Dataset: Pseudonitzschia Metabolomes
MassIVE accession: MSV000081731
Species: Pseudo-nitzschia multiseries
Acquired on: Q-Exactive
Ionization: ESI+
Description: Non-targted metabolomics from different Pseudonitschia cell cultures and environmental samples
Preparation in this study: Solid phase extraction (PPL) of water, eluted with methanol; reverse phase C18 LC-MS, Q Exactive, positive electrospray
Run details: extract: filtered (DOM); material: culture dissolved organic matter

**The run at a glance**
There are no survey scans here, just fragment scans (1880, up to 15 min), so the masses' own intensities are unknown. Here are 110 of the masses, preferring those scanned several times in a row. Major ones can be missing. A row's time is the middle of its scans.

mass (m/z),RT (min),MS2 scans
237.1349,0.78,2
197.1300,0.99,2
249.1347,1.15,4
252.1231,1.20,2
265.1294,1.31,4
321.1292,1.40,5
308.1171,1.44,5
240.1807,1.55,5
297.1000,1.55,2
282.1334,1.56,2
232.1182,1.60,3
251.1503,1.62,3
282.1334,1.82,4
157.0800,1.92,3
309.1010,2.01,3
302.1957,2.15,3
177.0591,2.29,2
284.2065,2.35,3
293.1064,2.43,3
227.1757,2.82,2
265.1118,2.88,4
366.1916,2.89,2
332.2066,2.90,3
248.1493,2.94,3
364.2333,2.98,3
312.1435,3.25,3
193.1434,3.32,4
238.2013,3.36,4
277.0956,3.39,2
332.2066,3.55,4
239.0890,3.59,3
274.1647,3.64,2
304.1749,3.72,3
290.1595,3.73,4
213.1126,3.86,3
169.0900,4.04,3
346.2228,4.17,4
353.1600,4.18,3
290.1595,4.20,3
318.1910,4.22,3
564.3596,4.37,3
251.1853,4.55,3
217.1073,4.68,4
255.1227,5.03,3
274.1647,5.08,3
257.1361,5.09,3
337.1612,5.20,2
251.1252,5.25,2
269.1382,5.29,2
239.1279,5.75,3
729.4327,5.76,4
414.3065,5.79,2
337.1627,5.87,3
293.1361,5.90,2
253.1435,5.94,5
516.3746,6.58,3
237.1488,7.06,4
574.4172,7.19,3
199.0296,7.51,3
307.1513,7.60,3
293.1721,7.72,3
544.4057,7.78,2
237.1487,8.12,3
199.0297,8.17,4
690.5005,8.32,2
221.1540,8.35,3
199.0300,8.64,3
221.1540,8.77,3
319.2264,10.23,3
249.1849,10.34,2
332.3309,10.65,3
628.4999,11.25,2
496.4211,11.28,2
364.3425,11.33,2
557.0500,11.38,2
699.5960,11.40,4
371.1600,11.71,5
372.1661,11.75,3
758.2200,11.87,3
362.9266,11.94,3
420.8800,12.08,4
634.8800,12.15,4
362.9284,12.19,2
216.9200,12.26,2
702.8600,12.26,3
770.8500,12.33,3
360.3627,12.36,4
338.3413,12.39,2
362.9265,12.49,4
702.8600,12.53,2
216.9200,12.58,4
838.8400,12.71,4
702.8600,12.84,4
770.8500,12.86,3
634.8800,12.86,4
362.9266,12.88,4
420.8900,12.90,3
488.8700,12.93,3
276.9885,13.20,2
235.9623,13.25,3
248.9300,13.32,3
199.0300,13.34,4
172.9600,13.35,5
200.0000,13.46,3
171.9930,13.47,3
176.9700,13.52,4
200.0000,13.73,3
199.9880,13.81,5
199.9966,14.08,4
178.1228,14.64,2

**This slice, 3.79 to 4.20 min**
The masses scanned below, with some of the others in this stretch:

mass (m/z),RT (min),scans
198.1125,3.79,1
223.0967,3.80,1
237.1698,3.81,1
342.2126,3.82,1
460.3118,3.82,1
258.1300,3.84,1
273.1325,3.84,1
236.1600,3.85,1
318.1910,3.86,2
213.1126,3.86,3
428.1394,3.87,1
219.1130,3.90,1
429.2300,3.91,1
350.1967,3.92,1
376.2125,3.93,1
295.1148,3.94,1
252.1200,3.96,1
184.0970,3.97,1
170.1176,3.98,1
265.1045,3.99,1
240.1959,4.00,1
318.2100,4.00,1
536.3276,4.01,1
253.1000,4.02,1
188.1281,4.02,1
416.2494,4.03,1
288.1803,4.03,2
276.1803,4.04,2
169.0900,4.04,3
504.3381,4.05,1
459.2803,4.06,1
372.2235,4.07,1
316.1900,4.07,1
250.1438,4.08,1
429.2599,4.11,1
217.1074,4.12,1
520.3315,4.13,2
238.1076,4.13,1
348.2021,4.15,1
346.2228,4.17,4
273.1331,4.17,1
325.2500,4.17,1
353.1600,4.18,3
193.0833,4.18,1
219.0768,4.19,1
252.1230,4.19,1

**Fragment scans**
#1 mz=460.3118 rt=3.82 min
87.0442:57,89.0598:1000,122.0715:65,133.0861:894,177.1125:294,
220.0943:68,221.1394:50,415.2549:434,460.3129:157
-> Tentatively PEG-10EO, CCOCCOCCOCCOCCOCCOCCOCCOCCOCCO (C20H42O10, [M+NH4]+). Estimated probability 0.54. Likely class: Organooxygen compounds.
Peaks: m/z 87.0442 C4H7O2+; m/z 89.0598 C4H9O2+; m/z 133.0861 C6H13O3+; m/z 177.1125 C8H17O4+; m/z 221.1394 C10H21O5+; m/z 415.2549 C18H39O10+ loss of C2H7N; m/z 460.3129 C20H46NO10+ (precursor)
Chance of each structure for C20H42O10 [M+NH4]+: PEG-10EO, CCOCCOCCOCCOCCOCCOCCOCCOCCOCCO, p=54%; other, p=46%

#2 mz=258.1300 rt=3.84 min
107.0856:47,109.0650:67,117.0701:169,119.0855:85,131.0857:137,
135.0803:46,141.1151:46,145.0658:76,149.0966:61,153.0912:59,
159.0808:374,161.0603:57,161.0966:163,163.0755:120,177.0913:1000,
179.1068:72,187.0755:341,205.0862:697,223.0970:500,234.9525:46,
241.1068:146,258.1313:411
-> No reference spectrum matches. No formula scored well. Small ions: 131.0857 C10H11+, 119.0855 C9H11+, 117.0701 C9H9+.

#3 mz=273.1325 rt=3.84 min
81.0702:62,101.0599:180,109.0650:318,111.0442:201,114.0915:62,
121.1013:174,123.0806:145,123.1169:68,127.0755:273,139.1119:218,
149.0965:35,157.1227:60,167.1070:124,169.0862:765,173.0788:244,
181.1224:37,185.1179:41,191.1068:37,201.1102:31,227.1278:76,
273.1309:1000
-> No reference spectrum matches. Formula candidates: C13H21O6+, score 0.68. Top candidate: [M+H]+ of C13H20O6. Under C13H21O6+: assigned product ions: 227.1278 C12H19O4+, 191.1068 C12H15O2+, 185.1179 C10H17O3+, 181.1224 C11H17O2+, 169.0862 C9H13O3+, 167.1070 C10H15O2+, 157.1227 C9H17O2+, 149.0965 C10H13O+, 139.1119 C9H15O+, 127.0755 C7H11O2+, 123.1169 C9H15+, 123.0806 C8H11O+, 121.1013 C9H13+, 111.0442 C6H7O2+, 109.0650 C7H9O+, 101.0599 C5H9O2+, 81.0702 C6H9+. Precursor loses C6H10O4 to 127.0755.

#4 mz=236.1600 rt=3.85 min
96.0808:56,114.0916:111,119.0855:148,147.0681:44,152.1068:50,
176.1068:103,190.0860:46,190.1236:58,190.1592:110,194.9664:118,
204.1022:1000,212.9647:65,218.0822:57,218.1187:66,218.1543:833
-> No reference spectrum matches. No formula scored well. Small ions: 114.0916 C6H12NO+.

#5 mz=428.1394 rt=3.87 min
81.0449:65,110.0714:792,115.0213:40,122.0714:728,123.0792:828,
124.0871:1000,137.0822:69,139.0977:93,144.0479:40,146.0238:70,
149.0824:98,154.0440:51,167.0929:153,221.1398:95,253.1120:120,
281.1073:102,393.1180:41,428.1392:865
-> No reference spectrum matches. Formula candidates: C20H22N5O4S+, score 0.24. Small ions: 167.0929 C7H11N4O+, 149.0824 C7H9N4+, 139.0977 C6H11N4+, 137.0822 C6H9N4+, 124.0871 C6H10N3+, 122.0714 C6H8N3+, 110.0714 C5H8N3+, 81.0449 C4H5N2+.

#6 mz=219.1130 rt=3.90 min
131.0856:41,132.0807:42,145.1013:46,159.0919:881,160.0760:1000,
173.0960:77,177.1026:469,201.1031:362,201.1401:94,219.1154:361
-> Tentatively N-Acetylserotonin, CC(=O)NCCc1c[nH]c2ccc(O)cc12 or a related isomer (C12H14N2O2, [M+H]+). Estimated probability 0.53.
Peaks: m/z 131.0856 C10H11+ loss of C2H4N2O2; m/z 132.0807 C9H10N+ loss of C3H5NO2; m/z 145.1013 C11H13+ loss of CH2N2O2; m/z 159.0919 C10H11N2+ loss of C2H4O2; m/z 160.0760 C10H10NO+ loss of C2H5NO; m/z 177.1026 C10H13N2O+ loss of C2H2O; m/z 201.1031 C12H13N2O+ loss of H2O; m/z 219.1154 C12H15N2O2+ (precursor)
Chance of each structure for C12H14N2O2 [M+H]+: N-Acetylserotonin, CC(=O)NCCc1c[nH]c2ccc(O)cc12, p=10%; N-[2-(2-oxo-1,3-dihydroindol-3-yl)ethyl]acetamide, CC(=O)NCCC1C(=O)Nc2ccccc21, p=9%; 1-acetyl-1,2,3,3a,8,8ahexahydropyrrolo[2,3-b]indol-3a-ol, CC(=O)N1CCC2(O)c3ccccc3NC12, p=4%; other, p=77%

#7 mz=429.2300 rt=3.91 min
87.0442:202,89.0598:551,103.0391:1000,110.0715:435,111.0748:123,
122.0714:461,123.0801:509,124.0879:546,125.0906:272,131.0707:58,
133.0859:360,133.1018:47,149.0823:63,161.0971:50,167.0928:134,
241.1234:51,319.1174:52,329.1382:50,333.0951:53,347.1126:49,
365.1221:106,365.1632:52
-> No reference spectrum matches. No formula scored well. Small ions: 167.0928 C7H11N4O+, 149.0823 C7H9N4+, 133.0859 C6H13O3+, 131.0707 C6H11O3+, 122.0714 C6H8N3+, 110.0715 C5H8N3+, 103.0391 C4H7O3+, 89.0598 C4H9O2+, 87.0442 C4H7O2+.

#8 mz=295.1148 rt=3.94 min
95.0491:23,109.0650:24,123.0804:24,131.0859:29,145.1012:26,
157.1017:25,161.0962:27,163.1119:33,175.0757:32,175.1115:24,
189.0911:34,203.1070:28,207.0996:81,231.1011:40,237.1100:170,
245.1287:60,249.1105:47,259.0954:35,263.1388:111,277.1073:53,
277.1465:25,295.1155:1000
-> Tentative composition C13H20NaO6+. A better scan would help confirm this. Estimated probability 0.81.
Peaks: m/z 95.0491 C6H7O+; m/z 109.0650 C7H9O+; m/z 123.0804 C8H11O+; m/z 131.0859 C10H11+; m/z 145.1012 C11H13+; m/z 157.1017 C12H13+; m/z 161.0962 C11H13O+; m/z 163.1119 C11H15O+; m/z 175.0757 C11H11O2+; m/z 175.1115 C12H15O+; m/z 189.0911 C12H13O2+; m/z 203.1070 C13H15O2+; m/z 207.0996 C10H16NaO3+ loss of C3H4O3; m/z 237.1100 C11H18NaO4+ loss of C2H2O2; m/z 249.1105 C12H18NaO4+ loss of CH2O2; m/z 295.1155 C13H20NaO6+ (precursor)

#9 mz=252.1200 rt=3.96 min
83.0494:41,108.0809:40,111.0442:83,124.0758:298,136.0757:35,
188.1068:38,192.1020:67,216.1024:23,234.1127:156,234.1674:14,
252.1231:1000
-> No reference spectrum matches. No formula scored well. Small ions: 124.0758 C7H10NO+, 111.0442 C6H7O2+, 108.0809 C7H10N+, 83.0494 C5H7O+.

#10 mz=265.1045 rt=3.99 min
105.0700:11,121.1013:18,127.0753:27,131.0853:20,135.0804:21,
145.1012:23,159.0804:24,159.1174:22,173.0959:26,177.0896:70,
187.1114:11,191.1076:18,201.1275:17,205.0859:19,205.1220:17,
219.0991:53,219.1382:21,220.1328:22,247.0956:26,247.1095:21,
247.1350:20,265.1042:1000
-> C12H18NaO5+; most likely C12H18O5 as [M+Na]+. No structure assigned. Estimated probability 0.84.
Peaks: m/z 105.0700 C8H9+; m/z 121.1013 C9H13+; m/z 127.0753 C7H11O2+; m/z 131.0853 C10H11+; m/z 135.0804 C9H11O+; m/z 145.1012 C11H13+; m/z 159.0804 C11H11O+; m/z 173.0959 C12H13O+; m/z 177.0896 C9H14NaO2+ loss of C3H4O3; m/z 191.1076 C12H15O2+; m/z 205.0859 C12H13O3+; m/z 219.0991 C11H16NaO3+ loss of CH2O2; m/z 265.1042 C12H18NaO5+ (precursor)

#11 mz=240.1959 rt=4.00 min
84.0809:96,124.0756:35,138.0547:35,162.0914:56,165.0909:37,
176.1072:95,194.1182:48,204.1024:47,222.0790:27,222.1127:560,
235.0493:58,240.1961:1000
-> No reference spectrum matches. No formula scored well. Small ions: 124.0756 C7H10NO+, 84.0809 C5H10N+.

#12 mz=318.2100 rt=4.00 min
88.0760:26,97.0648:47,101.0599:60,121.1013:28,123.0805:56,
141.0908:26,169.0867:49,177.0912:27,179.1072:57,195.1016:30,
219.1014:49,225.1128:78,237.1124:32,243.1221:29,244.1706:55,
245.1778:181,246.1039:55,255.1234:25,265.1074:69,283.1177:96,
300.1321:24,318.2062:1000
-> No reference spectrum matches. No formula scored well. Small ions: 101.0599 C5H9O2+, 97.0648 C6H9O+, 88.0760 C4H10NO+.

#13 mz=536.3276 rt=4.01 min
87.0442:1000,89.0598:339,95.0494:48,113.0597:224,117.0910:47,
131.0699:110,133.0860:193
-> C22H50NO13+; most likely C22H46O13 as [M+NH4]+. No structure assigned. Estimated probability 0.84. Likely class: Organooxygen compounds.
Peaks: m/z 87.0442 C4H7O2+; m/z 89.0598 C4H9O2+; m/z 95.0494 C6H7O+; m/z 113.0597 C6H9O2+; m/z 117.0910 C6H13O2+; m/z 131.0699 C6H11O3+; m/z 133.0860 C6H13O3+

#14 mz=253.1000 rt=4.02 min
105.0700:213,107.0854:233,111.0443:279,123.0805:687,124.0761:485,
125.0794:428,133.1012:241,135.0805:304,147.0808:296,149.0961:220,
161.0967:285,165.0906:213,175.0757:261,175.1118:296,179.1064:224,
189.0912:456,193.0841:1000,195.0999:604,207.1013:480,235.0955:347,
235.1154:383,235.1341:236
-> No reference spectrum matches. No formula scored well. Small ions: 149.0961 C10H13O+, 135.0805 C9H11O+, 133.1012 C10H13+, 124.0761 C7H10NO+, 123.0805 C8H11O+, 111.0443 C6H7O2+, 107.0854 C8H11+, 105.0700 C8H9+.

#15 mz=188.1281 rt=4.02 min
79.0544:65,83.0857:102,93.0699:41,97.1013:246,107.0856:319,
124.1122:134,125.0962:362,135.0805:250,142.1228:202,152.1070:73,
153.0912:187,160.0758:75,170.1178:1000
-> Tentatively 9-amino-9-oxononanoic acid, NC(=O)CCCCCCCC(=O)O (C9H17NO3, [M+H]+). Estimated probability 0.53.
Peaks: m/z 79.0544 C6H7+; m/z 83.0857 C6H11+; m/z 93.0699 C7H9+; m/z 97.1013 C7H13+ loss of C2H5NO3; m/z 107.0856 C8H11+; m/z 124.1122 C8H14N+ loss of CH2O2 + H2O; m/z 125.0962 C8H13O+ loss of CH5NO2; m/z 135.0805 C9H11O+ loss of 2 H2O + NH3; m/z 142.1228 C8H16NO+ loss of CH2O2; m/z 152.1070 C9H14NO+ loss of 2 H2O; m/z 153.0912 C9H13O2+ loss of H2O + NH3; m/z 170.1178 C9H16NO2+ loss of H2O
Chance of each structure for C9H17NO3 [M+H]+: 9-amino-9-oxononanoic acid, NC(=O)CCCCCCCC(=O)O, p=53%; 8-amino-7-oxononanoic acid, CC(N)C(=O)CCCCCC(=O)O, p=7%; 8-amino-2-methyl-8-oxooctanoic acid, CC(CCCCCC(N)=O)C(=O)O, p=5%; other, p=35%

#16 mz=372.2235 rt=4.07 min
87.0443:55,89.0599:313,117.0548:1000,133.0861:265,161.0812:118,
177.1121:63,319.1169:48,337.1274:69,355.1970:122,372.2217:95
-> Likely COC(=O)COCCOCCOCCOCCOCCOCCO (C15H30O9, [M+NH4]+). Estimated probability 0.73. Likely class: Carboxylic acids and derivatives.
Peaks: m/z 87.0443 C4H7O2+; m/z 89.0599 C4H9O2+; m/z 117.0548 C5H9O3+; m/z 133.0861 C6H13O3+; m/z 161.0812 C7H13O4+; m/z 177.1121 C8H17O4+; m/z 355.1970 C15H31O9+ loss of NH3; m/z 372.2217 C15H34NO9+ (precursor)
Chance of each structure for C15H30O9 [M+NH4]+: COC(=O)COCCOCCOCCOCCOCCOCCO, p=73%; O=C(O)CCOCCOCCOCCOCCOCCOCCO, p=5%; other, p=22%

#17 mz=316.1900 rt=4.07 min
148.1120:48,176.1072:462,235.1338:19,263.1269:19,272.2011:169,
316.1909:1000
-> Tentative composition C19H26NO3+. Estimated probability 0.81.
Peaks: m/z 148.1120 C10H14N+; m/z 176.1072 C11H14NO+; m/z 235.1338 C14H19O3+ loss of C5H7N; m/z 272.2011 C18H26NO+ loss of CO2; m/z 316.1909 C19H26NO3+ (precursor)

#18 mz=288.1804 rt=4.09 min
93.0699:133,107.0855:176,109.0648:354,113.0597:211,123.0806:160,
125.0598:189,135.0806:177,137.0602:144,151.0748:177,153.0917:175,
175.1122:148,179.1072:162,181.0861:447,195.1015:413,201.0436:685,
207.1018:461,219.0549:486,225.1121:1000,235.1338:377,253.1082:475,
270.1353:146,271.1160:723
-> C14H26NO5+; most likely C14H22O5 as [M+NH4]+. No structure assigned. A better scan would help confirm this. Estimated probability 0.72.
Peaks: m/z 93.0699 C7H9+; m/z 107.0855 C8H11+; m/z 109.0648 C7H9O+; m/z 113.0597 C6H9O2+; m/z 123.0806 C8H11O+; m/z 125.0598 C7H9O2+; m/z 135.0806 C9H11O+; m/z 137.0602 C8H9O2+; m/z 151.0748 C9H11O2+; m/z 153.0917 C9H13O2+; m/z 175.1122 C12H15O+; m/z 179.1072 C11H15O2+; m/z 195.1015 C11H15O3+; m/z 207.1018 C12H15O3+; m/z 225.1121 C12H17O4+; m/z 235.1338 C14H19O3+ loss of 2 H2O + NH3

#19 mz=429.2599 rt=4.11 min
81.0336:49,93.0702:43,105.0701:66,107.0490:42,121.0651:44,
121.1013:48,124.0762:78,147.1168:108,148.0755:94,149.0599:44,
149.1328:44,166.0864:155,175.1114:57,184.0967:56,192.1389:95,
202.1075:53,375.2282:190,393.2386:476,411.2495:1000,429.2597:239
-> C21H37N2O7+; most likely C21H36N2O7 as [M+H]+. No structure assigned. Estimated probability 0.97.
Peaks: m/z 81.0336 C5H5O+; m/z 93.0702 C7H9+; m/z 105.0701 C8H9+; m/z 107.0490 C7H7O+; m/z 121.0651 C8H9O+; m/z 121.1013 C9H13+; m/z 124.0762 C7H10NO+; m/z 147.1168 C11H15+; m/z 148.0755 C9H10NO+; m/z 149.0599 C9H9O2+; m/z 149.1328 C11H17+; m/z 166.0864 C9H12NO2+; m/z 175.1114 C12H15O+; m/z 184.0967 C9H14NO3+; m/z 192.1389 C12H18NO+; m/z 202.1075 C9H16NO4+; m/z 375.2282 C21H31N2O4+ loss of 3 H2O; m/z 393.2386 C21H33N2O5+ loss of 2 H2O; m/z 411.2495 C21H35N2O6+ loss of H2O; m/z 429.2597 C21H37N2O7+ (precursor)

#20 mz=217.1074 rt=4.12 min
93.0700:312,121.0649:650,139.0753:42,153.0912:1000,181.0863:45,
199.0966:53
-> Tentative composition C10H17O5+. Estimated probability 0.81.
Peaks: m/z 93.0700 C7H9+; m/z 121.0649 C8H9O+; m/z 139.0753 C8H11O2+ loss of C2H6O3; m/z 153.0912 C9H13O2+ loss of CH2O2 + H2O; m/z 181.0863 C10H13O3+ loss of 2 H2O; m/z 199.0966 C10H15O4+ loss of H2O

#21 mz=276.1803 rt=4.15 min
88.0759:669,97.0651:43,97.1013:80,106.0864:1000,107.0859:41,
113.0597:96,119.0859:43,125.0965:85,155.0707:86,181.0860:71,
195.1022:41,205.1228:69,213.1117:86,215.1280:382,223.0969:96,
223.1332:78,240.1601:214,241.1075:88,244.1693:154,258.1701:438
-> C13H26NO5+; most likely C13H25NO5 as [M+H]+. No structure assigned. Estimated probability 0.95.
Peaks: m/z 88.0759 C4H10NO+; m/z 97.0651 C6H9O+; m/z 97.1013 C7H13+; m/z 106.0864 C4H12NO2+; m/z 107.0859 C8H11+; m/z 113.0597 C6H9O2+; m/z 119.0859 C9H11+; m/z 125.0965 C8H13O+; m/z 181.0860 C10H13O3+; m/z 195.1022 C11H15O3+; m/z 205.1228 C13H17O2+; m/z 213.1117 C11H17O4+; m/z 215.1280 C11H19O4+ loss of C2H7NO; m/z 223.1332 C13H19O3+ loss of 2 H2O + NH3; m/z 240.1601 C13H22NO3+ loss of 2 H2O; m/z 258.1701 C13H24NO4+ loss of H2O
Chance of each structure for C13H25NO5 [M+H]+: O=C(O)CCCCCCCC(=O)OCCNCCO (in silico), p=19%; O=C(O)CCCCCCCC(=O)N(CCO)CCO (in silico), p=5%; other, p=76%

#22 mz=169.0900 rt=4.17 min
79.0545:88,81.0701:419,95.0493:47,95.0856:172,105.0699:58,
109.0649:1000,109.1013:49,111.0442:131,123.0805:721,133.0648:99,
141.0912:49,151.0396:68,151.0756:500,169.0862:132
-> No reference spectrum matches. No formula scored well.

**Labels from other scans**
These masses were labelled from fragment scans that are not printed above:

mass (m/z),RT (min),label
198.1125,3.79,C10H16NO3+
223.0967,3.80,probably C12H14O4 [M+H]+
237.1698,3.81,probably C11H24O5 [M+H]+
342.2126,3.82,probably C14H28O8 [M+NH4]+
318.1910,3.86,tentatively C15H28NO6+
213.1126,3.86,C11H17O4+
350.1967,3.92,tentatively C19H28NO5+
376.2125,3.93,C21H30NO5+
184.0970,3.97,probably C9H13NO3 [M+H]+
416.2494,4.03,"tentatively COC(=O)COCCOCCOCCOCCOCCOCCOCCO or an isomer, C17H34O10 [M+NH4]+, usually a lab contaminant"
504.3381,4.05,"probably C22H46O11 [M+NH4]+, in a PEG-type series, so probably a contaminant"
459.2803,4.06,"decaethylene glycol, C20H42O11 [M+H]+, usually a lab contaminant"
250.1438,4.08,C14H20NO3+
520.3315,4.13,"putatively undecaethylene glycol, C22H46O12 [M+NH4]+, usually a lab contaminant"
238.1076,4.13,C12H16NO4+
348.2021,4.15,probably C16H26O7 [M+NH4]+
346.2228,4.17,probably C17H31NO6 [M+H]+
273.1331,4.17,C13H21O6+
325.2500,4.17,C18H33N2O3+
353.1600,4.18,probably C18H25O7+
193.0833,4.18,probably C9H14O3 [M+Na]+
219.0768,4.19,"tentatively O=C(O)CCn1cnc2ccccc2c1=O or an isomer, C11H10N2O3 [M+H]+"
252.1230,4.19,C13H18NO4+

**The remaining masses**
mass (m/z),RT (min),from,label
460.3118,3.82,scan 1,"tentatively PEG-10EO, C20H42O10 [M+NH4]+, usually a lab contaminant"
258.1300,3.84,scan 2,unknown
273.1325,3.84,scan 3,unknown
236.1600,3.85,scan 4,unknown
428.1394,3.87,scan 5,unknown
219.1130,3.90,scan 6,"tentatively N-Acetylserotonin or an isomer, C12H14N2O2 [M+H]+"
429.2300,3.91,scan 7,unknown
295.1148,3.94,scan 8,tentatively C13H20NaO6+
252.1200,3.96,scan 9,unknown
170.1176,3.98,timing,probably [M+H-H2O]+ of the molecule that gives 188.1281 (tentatively 9-amino-9-oxononanoic acid)
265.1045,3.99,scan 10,probably C12H18O5 [M+Na]+
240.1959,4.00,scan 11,unknown
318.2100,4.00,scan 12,unknown
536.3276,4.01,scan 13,probably C22H46O13 [M+NH4]+
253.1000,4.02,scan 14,unknown
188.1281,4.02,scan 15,"tentatively 9-amino-9-oxononanoic acid, C9H17NO3 [M+H]+"
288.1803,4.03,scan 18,probably C14H22O5 [M+NH4]+
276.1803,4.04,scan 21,probably C13H25NO5 [M+H]+
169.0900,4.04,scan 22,unknown
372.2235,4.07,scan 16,"likely COC(=O)COCCOCCOCCOCCOCCOCCO, C15H30O9 [M+NH4]+, usually a lab contaminant"
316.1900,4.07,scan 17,tentatively C19H26NO3+
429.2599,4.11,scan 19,probably C21H36N2O7 [M+H]+
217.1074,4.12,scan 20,tentatively C10H17O5+

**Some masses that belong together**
- At 4.02 min, 2 masses probably come from one molecule, tentatively 9-amino-9-oxononanoic acid (C9H17NO3): 188.1281 [M+H]+ and 170.1176 [M+H-H2O]+.